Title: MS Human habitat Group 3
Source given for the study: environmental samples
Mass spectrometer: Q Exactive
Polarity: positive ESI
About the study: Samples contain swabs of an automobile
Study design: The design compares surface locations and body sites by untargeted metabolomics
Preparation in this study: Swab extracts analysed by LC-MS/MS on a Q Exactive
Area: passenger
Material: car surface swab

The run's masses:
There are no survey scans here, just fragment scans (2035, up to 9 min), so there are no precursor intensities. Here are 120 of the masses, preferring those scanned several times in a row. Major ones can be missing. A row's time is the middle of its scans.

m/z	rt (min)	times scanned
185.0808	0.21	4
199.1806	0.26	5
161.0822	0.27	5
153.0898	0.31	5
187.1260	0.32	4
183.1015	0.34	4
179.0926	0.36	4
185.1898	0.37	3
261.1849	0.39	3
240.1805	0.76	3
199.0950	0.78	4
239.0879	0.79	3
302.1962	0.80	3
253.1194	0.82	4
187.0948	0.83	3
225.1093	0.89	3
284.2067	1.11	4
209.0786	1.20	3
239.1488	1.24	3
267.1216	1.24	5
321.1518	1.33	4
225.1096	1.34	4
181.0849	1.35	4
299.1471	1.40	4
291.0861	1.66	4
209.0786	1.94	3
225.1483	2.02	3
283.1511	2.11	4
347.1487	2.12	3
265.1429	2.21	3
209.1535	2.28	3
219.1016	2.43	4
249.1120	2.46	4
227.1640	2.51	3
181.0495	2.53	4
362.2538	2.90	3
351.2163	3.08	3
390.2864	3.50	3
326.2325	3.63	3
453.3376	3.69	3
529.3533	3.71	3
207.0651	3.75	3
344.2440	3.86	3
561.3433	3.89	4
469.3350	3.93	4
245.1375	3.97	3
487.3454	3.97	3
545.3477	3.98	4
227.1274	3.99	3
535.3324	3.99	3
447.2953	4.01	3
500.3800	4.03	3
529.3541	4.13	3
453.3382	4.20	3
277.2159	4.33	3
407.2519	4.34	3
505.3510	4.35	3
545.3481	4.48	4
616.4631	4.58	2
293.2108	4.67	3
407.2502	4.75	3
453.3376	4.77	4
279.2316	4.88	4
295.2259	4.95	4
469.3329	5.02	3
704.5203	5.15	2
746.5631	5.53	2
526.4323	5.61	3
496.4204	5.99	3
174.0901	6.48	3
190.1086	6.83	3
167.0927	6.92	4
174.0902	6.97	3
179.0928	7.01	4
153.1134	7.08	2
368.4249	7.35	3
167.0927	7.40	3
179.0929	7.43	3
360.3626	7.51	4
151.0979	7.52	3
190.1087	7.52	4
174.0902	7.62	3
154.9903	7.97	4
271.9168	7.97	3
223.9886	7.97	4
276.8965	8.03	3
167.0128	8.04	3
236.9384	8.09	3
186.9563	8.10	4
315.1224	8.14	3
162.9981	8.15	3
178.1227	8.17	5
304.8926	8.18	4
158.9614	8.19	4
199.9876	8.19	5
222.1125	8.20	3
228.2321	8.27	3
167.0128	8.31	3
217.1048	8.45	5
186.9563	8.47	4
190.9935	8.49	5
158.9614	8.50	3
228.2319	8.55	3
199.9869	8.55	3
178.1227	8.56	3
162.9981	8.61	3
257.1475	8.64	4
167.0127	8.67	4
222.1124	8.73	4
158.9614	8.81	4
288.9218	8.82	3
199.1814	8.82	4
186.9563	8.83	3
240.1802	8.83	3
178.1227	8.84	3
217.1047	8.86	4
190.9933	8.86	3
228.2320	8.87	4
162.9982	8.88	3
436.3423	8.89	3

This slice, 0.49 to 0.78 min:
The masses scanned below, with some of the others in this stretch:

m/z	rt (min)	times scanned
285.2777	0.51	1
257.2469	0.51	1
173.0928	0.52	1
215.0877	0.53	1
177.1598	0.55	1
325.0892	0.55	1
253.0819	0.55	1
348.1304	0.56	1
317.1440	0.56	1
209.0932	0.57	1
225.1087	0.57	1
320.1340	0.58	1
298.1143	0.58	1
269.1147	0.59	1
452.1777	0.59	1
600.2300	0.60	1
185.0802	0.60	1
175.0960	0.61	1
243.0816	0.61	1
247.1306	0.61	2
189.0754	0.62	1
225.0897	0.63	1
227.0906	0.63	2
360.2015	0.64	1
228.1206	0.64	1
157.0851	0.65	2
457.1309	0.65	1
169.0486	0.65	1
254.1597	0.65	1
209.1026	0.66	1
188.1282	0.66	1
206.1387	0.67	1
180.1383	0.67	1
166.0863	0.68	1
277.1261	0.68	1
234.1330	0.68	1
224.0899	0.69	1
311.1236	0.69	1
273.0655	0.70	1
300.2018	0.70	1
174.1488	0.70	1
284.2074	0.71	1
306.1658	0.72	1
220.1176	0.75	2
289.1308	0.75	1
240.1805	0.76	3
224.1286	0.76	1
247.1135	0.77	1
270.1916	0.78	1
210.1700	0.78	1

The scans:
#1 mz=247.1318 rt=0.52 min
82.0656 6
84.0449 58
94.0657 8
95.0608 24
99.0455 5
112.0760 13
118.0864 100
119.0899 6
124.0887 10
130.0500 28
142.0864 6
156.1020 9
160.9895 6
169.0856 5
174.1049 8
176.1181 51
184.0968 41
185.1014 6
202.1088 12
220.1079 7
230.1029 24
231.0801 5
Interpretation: Low-mass fragments fit 112.0760 C6H10NO+, 95.0608 C5H7N2+, 94.0657 C6H8N+, 84.0449 C4H6NO+, 82.0656 C5H8N+. No formula scored well. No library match.

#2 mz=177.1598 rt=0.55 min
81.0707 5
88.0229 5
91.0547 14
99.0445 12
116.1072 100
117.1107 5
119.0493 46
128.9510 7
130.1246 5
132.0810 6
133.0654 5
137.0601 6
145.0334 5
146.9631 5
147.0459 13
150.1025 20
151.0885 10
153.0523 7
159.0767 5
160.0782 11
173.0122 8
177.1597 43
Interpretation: Ion C8H21N2O2+, likely [M+H]+ of C8H20N2O2; structure open. This scan alone may not settle the call. (p = 0.72).
Peak assignments: 81.0707 C6H9+; 91.0547 C7H7+; 116.1072 C6H14NO+ (C2H7NO lost); 177.1597 C8H21N2O2+ precursor

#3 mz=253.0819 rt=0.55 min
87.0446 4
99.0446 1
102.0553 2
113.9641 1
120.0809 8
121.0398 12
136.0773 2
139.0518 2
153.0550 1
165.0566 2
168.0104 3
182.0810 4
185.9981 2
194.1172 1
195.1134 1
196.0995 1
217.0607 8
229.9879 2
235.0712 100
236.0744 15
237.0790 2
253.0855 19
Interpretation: Ion C11H13N2O5+, likely [M+H]+ of C11H12N2O5; structure open. (p = 0.91).
Peak assignments: 87.0446 C4H7O2+ (C7H6N2O3 lost); 120.0809 C8H10N+ (C3H3NO5 lost); 121.0398 C6H5N2O+ (C5H8O4 lost); 182.0810 C9H12NO3+ (C2HNO2 lost); 217.0607 C11H9N2O3+ (2 H2O lost); 235.0712 C11H11N2O4+ (H2O lost)
Structure candidates for C11H12N2O5 [M+H]+, most likely first: O=C(O)CCCC(=O)Nc1ncccc1C(=O)O (in silico), p=0.15; something else, p=0.85

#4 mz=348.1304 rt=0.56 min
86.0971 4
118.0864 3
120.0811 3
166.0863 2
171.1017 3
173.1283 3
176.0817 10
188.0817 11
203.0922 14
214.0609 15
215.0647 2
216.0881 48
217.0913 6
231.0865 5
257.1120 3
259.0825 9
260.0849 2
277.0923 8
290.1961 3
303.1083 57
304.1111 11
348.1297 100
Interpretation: [M+H]+ of C15H17N5O5: Kinetin Riboside, OCC1OC(n2cnc3c(NCc4ccco4)ncnc32)C(O)C1O, or an isomer much like it. (p = 0.91).
Peak assignments: 86.0971 C5H12N+; 118.0864 C5H12NO2+; 120.0811 C8H10N+; 171.1017 C9H15O3+ (C6H3N5O2 lost); 176.0817 C9H10N3O+ (C6H8N2O4 lost); 188.0817 C10H10N3O+ (C5H8N2O4 lost); 214.0609 C11H8N3O2+ (C4H10N2O3 lost); 216.0881 C10H10N5O+ (C5H8O4 lost); 259.0825 C12H11N4O3+ (C3H7NO2 lost); 303.1083 C14H15N4O4+ (CH3NO lost); 348.1297 C15H18N5O5+ precursor
Structure candidates for C15H17N5O5 [M+H]+, most likely first: Kinetin Riboside, OCC1OC(n2cnc3c(NCc4ccco4)ncnc32)C(O)C1O, p=0.48; CC#Cc1nc(N)c2c(C(N)=O)cn(C3OC(CO)C(O)C3O)c2n1, p=0.06; something else, p=0.46

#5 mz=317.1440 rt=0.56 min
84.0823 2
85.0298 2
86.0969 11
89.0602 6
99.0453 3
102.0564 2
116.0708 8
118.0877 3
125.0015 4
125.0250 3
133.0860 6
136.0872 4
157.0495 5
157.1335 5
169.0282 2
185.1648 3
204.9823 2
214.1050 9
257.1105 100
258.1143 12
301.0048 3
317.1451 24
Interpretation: Low-mass fragments fit 116.0708 C5H10NO2+, 89.0602 C4H9O2+, 86.0969 C5H12N+. No formula scored well. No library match.

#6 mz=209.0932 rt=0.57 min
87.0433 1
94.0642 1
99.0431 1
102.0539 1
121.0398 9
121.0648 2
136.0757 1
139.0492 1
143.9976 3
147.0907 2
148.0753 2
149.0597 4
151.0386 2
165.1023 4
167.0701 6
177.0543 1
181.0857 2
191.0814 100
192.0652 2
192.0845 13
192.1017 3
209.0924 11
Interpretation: Reads as calcium adduct ion (CaC7H18N2ONa+). (p = 0.62)

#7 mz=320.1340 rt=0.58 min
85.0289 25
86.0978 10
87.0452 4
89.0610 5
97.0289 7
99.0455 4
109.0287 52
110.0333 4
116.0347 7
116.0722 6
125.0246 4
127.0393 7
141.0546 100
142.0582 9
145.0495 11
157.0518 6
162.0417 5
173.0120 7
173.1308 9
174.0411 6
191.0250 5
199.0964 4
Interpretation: Ion C13H22NO8+, likely [M+NH4]+ of C13H18O8; structure open. (p = 0.96). Class: Organooxygen compounds.
Peak assignments: 85.0289 C4H5O2+; 97.0289 C5H5O2+; 109.0287 C6H5O2+; 127.0393 C6H7O3+ (C7H15NO5 lost); 141.0546 C7H9O3+ (C6H13NO5 lost); 145.0495 C6H9O4+ (C7H13NO4 lost); 199.0964 C10H15O4+ (C3H7NO4 lost)
Structure candidates for C13H18O8 [M+NH4]+, most likely first: Methoxybenzenediol + O-Hex, COc1cc(O)ccc1OC1OC(CO)C(O)C(O)C1O, p=0.26; COc1cc(O)cc(OC2OC(CO)C(O)C(O)C2O)c1, p=0.13; Tachioside, COc1cc(OC2OC(CO)C(O)C(O)C2O)ccc1O, p=0.12; COc1ccc(O)c(OC2OC(CO)C(O)C(O)C2O)c1, p=0.07; COc1c(O)cccc1OC1OC(CO)C(O)C(O)C1O, p=0.06; something else, p=0.36

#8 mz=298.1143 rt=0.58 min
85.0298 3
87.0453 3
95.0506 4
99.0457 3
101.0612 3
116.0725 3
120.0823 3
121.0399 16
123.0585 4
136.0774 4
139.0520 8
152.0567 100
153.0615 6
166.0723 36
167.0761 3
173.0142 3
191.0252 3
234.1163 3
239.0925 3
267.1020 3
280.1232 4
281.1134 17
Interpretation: The ion is C11H16N5O5+. (p = 0.99).
Peak assignments: 121.0399 C6H5N2O+ (C5H11N3O4 lost); 152.0567 C5H6N5O+ (C6H10O4 lost); 166.0723 C6H8N5O+ (C5H8O4 lost); 281.1134 C11H15N5O4+•

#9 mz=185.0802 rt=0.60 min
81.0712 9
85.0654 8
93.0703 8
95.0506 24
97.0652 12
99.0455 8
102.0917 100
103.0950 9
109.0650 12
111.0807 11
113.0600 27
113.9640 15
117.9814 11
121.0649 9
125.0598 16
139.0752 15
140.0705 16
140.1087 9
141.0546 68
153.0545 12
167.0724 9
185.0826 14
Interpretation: Ion C9H13O4+, likely [M+H]+ of C9H12O4; structure open. This scan alone may not settle the call. (p = 0.74).
Peak assignments: 85.0654 C5H9O+ (C4H4O3 lost); 93.0703 C7H9+ (C2H4O4 lost); 97.0652 C6H9O+ (C3H4O3 lost); 109.0650 C7H9O+ (C2H4O3 lost); 111.0807 C7H11O+ (C2H2O3 lost); 113.0600 C6H9O2+ (C3H4O2 lost); 121.0649 C8H9O+ (CH2O2 + H2O lost); 125.0598 C7H9O2+ (C2H4O2 lost); 139.0752 C8H11O2+ (CH2O2 lost); 141.0546 C7H9O3+ (C2H4O lost); 153.0545 C8H9O3+ (CH4O lost); 185.0826 C9H13O4+ precursor

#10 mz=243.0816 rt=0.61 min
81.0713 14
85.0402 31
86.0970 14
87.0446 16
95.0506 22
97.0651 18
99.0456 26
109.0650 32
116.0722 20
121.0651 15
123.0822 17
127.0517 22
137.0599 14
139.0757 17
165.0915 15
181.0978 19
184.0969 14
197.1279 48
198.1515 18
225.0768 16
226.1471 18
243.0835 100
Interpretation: Low-mass fragments fit 121.0651 C8H9O+, 109.0650 C7H9O+, 97.0651 C6H9O+, 87.0446 C4H7O2+, 86.0970 C5H12N+, 85.0402 C3H5N2O+. No formula scored well. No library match.

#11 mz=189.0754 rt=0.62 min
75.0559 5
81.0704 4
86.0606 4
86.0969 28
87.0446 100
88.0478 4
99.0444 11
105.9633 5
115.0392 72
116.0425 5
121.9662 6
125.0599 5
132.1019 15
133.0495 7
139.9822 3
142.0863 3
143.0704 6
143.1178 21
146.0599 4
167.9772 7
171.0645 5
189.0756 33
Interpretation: Low-mass fragments fit 143.0704 C7H11O3+, 125.0599 C7H9O2+, 115.0392 C5H7O3+, 99.0444 C5H7O2+, 87.0446 C4H7O2+. No formula scored well. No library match.

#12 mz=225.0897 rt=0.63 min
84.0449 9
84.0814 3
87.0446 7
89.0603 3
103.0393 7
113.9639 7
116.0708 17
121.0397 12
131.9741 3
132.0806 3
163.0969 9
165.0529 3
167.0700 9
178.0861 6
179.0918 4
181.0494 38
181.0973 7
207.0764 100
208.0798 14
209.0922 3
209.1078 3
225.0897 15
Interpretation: Low-mass fragments fit 163.0969 C7H15O4+, 116.0708 C5H10NO2+, 103.0393 C4H7O3+, 87.0446 C4H7O2+. No formula scored well. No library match.

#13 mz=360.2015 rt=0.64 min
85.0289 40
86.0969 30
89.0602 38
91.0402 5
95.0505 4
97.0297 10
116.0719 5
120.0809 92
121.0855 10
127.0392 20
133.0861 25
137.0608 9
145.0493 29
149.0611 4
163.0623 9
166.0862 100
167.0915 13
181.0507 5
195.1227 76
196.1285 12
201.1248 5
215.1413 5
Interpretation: Tentative formulas, best first: C17H30NO7+ 0.79. If C17H30NO7+: peaks explained: 195.1227 C8H19O5+, 181.0507 C9H9O4+, 166.0862 C9H12NO2+, 145.0493 C6H9O4+, 137.0608 C8H9O2+, 127.0392 C6H7O3+, 89.0602 C4H9O2+, 85.0289 C4H5O2+. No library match.

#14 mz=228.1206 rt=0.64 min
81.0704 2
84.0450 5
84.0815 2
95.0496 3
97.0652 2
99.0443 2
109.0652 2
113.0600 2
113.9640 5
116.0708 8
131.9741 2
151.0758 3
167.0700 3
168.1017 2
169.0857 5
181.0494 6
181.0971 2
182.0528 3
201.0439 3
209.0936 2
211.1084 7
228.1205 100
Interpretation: The ion is C9H19NNaO4+. This ion alone may not settle the call.

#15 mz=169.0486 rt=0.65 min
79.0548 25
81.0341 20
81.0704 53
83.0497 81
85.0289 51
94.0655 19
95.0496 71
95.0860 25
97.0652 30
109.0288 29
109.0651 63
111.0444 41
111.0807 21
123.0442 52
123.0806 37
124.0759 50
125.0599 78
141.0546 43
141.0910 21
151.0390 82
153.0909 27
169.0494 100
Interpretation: The ion is C8H9O4+. (p = 1.00).
Peak assignments: 79.0548 C6H7+ (C2H2O4 lost); 81.0341 C5H5O+ (C3H4O3 lost); 81.0704 C6H9+ (C2O4 lost); 83.0497 C5H7O+ (C3H2O3 lost); 85.0289 C4H5O2+ (C4H4O2 lost); 95.0496 C6H7O+ (C2H2O3 lost); 97.0652 C6H9O+ (C2O3 lost); 109.0288 C6H5O2+ (C2H4O2 lost); 111.0444 C6H7O2+ (C2H2O2 lost); 123.0442 C7H7O2+ (CH2O2 lost); 125.0599 C7H9O2+ (CO2 lost); 141.0546 C7H9O3+ (CO lost); 151.0390 C8H7O3+ (H2O lost); 169.0494 C8H9O4+ precursor

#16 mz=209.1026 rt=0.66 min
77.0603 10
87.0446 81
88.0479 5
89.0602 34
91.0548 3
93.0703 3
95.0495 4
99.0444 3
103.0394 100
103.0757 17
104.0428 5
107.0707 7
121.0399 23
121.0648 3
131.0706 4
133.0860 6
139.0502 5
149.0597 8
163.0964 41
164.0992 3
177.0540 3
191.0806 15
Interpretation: The ion is C8H17O6+. (p = 0.97).
Peak assignments: 77.0603 C3H9O2+ (C5H8O4 lost); 87.0446 C4H7O2+ (C4H10O4 lost); 89.0602 C4H9O2+ (C4H8O4 lost); 95.0495 C6H7O+; 103.0394 C4H7O3+ (C4H10O3 lost); 103.0757 C5H11O2+ (C3H6O4 lost); 107.0707 C4H11O3+ (C4H6O3 lost); 163.0964 C7H15O4+ (CH2O2 lost)

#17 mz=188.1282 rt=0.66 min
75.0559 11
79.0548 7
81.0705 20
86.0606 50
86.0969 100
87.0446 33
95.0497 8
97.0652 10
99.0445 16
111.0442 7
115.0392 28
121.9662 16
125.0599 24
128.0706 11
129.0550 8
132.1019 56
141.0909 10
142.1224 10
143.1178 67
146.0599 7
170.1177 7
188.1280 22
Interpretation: The ion is C9H18NO3+. (p = 1.00).
Peak assignments: 79.0548 C6H7+; 81.0705 C6H9+ (C3H9NO3 lost); 86.0606 C4H8NO+ (C5H10O2 lost); 86.0969 C5H12N+ (C4H6O3 lost); 87.0446 C4H7O2+ (C5H11NO lost); 95.0497 C6H7O+; 97.0652 C6H9O+ (C3H9NO2 lost); 99.0445 C5H7O2+ (C4H11NO lost); 111.0442 C6H7O2+; 115.0392 C5H7O3+ (C4H11N lost); 125.0599 C7H9O2+; 128.0706 C6H10NO2+ (C3H8O lost); 129.0550 C6H9O3+ (C3H9N lost); 132.1019 C6H14NO2+ (C3H4O lost); 141.0909 C8H13O2+ (CH5NO lost); 142.1224 C8H16NO+ (CH2O2 lost); 170.1177 C9H16NO2+ (H2O lost); 188.1280 C9H18NO3+ precursor

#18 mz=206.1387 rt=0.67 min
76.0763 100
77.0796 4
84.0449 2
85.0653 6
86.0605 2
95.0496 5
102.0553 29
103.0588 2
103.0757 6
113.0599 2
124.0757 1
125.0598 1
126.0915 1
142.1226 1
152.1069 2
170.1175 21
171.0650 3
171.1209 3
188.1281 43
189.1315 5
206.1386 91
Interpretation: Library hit: Dexpanthenol; C9H19NO4; [M+H]+; CC(C)(CO)C(O)C(=O)NCCCO. Stereochemistry is not determined.
Peak assignments: 76.0763 C3H10NO+ (C6H10O3 lost); 84.0449 C4H6NO+; 85.0653 C5H9O+ (C4H11NO3 lost); 86.0605 C4H8NO+ (C5H12O3 lost); 95.0496 C6H7O+; 102.0553 C4H8NO2+ from *C(=O)NCCCO; 103.0757 C5H11O2+ from *C(O)C(C)(C)CO; 113.0599 C6H9O2+; 124.0757 C7H10NO+; 142.1226 C8H16NO+ (CH2O2 + H2O lost); 152.1069 C9H14NO+ (3 H2O lost); 170.1175 C9H16NO2+ (2 H2O lost); 188.1281 C9H18NO3+ (H2O lost); 206.1386 C9H20NO4+ precursor

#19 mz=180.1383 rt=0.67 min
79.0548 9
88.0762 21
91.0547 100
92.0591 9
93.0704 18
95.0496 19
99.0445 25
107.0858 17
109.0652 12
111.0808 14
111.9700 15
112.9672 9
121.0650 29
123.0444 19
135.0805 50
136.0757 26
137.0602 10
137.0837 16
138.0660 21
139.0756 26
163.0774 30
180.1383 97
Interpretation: Best ion formula, uncertain: C11H18NO+. (p = 0.78).
Peak assignments: 79.0548 C6H7+ (C5H11NO lost); 88.0762 C4H10NO+ (C7H8 lost); 91.0547 C7H7+ (C4H11NO lost); 93.0704 C7H9+ (C4H9NO lost); 95.0496 C6H7O+ (C5H11N lost); 107.0858 C8H11+ (C3H7NO lost); 109.0652 C7H9O+ (C4H9N lost); 111.0808 C7H11O+ (C4H7N lost); 121.0650 C8H9O+ (C3H9N lost); 135.0805 C9H11O+ (C2H7N lost); 136.0757 C8H10NO+ (C3H8 lost); 137.0837 C8H11NO+•; 180.1383 C11H18NO+ precursor

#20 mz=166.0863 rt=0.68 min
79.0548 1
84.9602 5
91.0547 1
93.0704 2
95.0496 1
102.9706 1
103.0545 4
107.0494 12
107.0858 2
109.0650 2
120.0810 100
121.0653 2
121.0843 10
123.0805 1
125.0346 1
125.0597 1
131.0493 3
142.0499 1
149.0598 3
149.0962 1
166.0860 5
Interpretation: The ion is C9H12NO2+. (p = 1.00). Class: Carboxylic acids and derivatives.
Peak assignments: 107.0494 C7H7O+ (C2H5NO lost); 120.0810 C8H10N+ (CH2O2 lost); 166.0860 C9H12NO2+ precursor

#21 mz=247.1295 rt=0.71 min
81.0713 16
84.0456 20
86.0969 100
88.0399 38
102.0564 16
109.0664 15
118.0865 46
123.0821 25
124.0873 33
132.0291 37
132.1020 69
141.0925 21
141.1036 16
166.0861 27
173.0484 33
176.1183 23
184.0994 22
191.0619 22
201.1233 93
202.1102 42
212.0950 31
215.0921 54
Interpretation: Best ion formula, uncertain: C10H19N2O5+.

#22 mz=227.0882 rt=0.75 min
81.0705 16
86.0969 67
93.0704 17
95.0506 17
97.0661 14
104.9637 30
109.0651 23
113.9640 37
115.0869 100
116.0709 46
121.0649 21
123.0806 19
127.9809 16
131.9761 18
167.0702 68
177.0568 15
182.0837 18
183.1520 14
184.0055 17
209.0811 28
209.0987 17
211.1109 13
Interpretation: Low-mass fragments fit 81.0705 C6H9+. No formula scored well. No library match.

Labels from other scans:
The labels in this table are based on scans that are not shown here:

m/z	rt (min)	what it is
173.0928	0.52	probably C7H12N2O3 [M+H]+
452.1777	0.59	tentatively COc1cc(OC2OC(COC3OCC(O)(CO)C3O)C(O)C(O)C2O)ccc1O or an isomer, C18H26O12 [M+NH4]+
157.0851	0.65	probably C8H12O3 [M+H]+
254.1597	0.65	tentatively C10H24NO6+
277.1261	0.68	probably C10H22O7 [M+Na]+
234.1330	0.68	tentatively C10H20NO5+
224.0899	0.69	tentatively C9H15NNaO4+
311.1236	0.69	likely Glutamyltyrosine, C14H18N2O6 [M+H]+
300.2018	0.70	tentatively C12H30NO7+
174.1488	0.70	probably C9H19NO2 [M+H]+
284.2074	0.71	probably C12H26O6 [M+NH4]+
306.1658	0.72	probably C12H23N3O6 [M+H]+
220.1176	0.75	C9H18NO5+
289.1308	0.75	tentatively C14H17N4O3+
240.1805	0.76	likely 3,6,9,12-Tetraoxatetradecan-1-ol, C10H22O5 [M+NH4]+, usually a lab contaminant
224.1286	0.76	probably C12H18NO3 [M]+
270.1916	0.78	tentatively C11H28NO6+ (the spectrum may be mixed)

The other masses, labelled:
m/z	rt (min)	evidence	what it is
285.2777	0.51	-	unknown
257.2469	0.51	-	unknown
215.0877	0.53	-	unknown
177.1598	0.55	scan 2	probably C8H20N2O2 [M+H]+
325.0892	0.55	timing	probably [M+Na]+ of the molecule that gives 320.1340 (C13H18O8)
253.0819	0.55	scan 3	probably C11H12N2O5 [M+H]+
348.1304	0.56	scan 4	Kinetin Riboside or an isomer, C15H17N5O5 [M+H]+
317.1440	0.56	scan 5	unknown
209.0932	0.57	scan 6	probably a calcium adduct ion
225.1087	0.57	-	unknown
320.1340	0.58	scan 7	probably C13H18O8 [M+NH4]+
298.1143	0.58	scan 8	C11H16N5O5+
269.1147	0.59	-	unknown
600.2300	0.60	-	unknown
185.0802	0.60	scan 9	probably C9H12O4 [M+H]+
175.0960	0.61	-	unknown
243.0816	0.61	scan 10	unknown
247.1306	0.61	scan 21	tentatively C10H19N2O5+
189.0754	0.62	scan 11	unknown
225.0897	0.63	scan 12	unknown
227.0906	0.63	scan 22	unknown
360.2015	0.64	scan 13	unknown
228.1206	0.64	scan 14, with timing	probably [M+Na]+ of the molecule that gives 206.1387 (putatively Dexpanthenol)
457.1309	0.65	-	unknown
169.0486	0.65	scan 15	C8H9O4+
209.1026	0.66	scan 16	C8H17O6+
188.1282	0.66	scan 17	C9H18NO3+
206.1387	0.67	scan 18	putatively Dexpanthenol, C9H19NO4 [M+H]+
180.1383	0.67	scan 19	tentatively C11H18NO+
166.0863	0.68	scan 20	C9H12NO2+
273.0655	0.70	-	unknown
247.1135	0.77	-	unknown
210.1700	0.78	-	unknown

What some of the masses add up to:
- At 0.58 min, 2 masses probably come from one molecule, C13H18O8: 320.1340 [M+NH4]+ and 325.0892 [M+Na]+.
- At 0.67 min, 2 masses probably come from one molecule, putatively Dexpanthenol (C9H19NO4): 206.1387 [M+H]+ and 228.1206 [M+Na]+.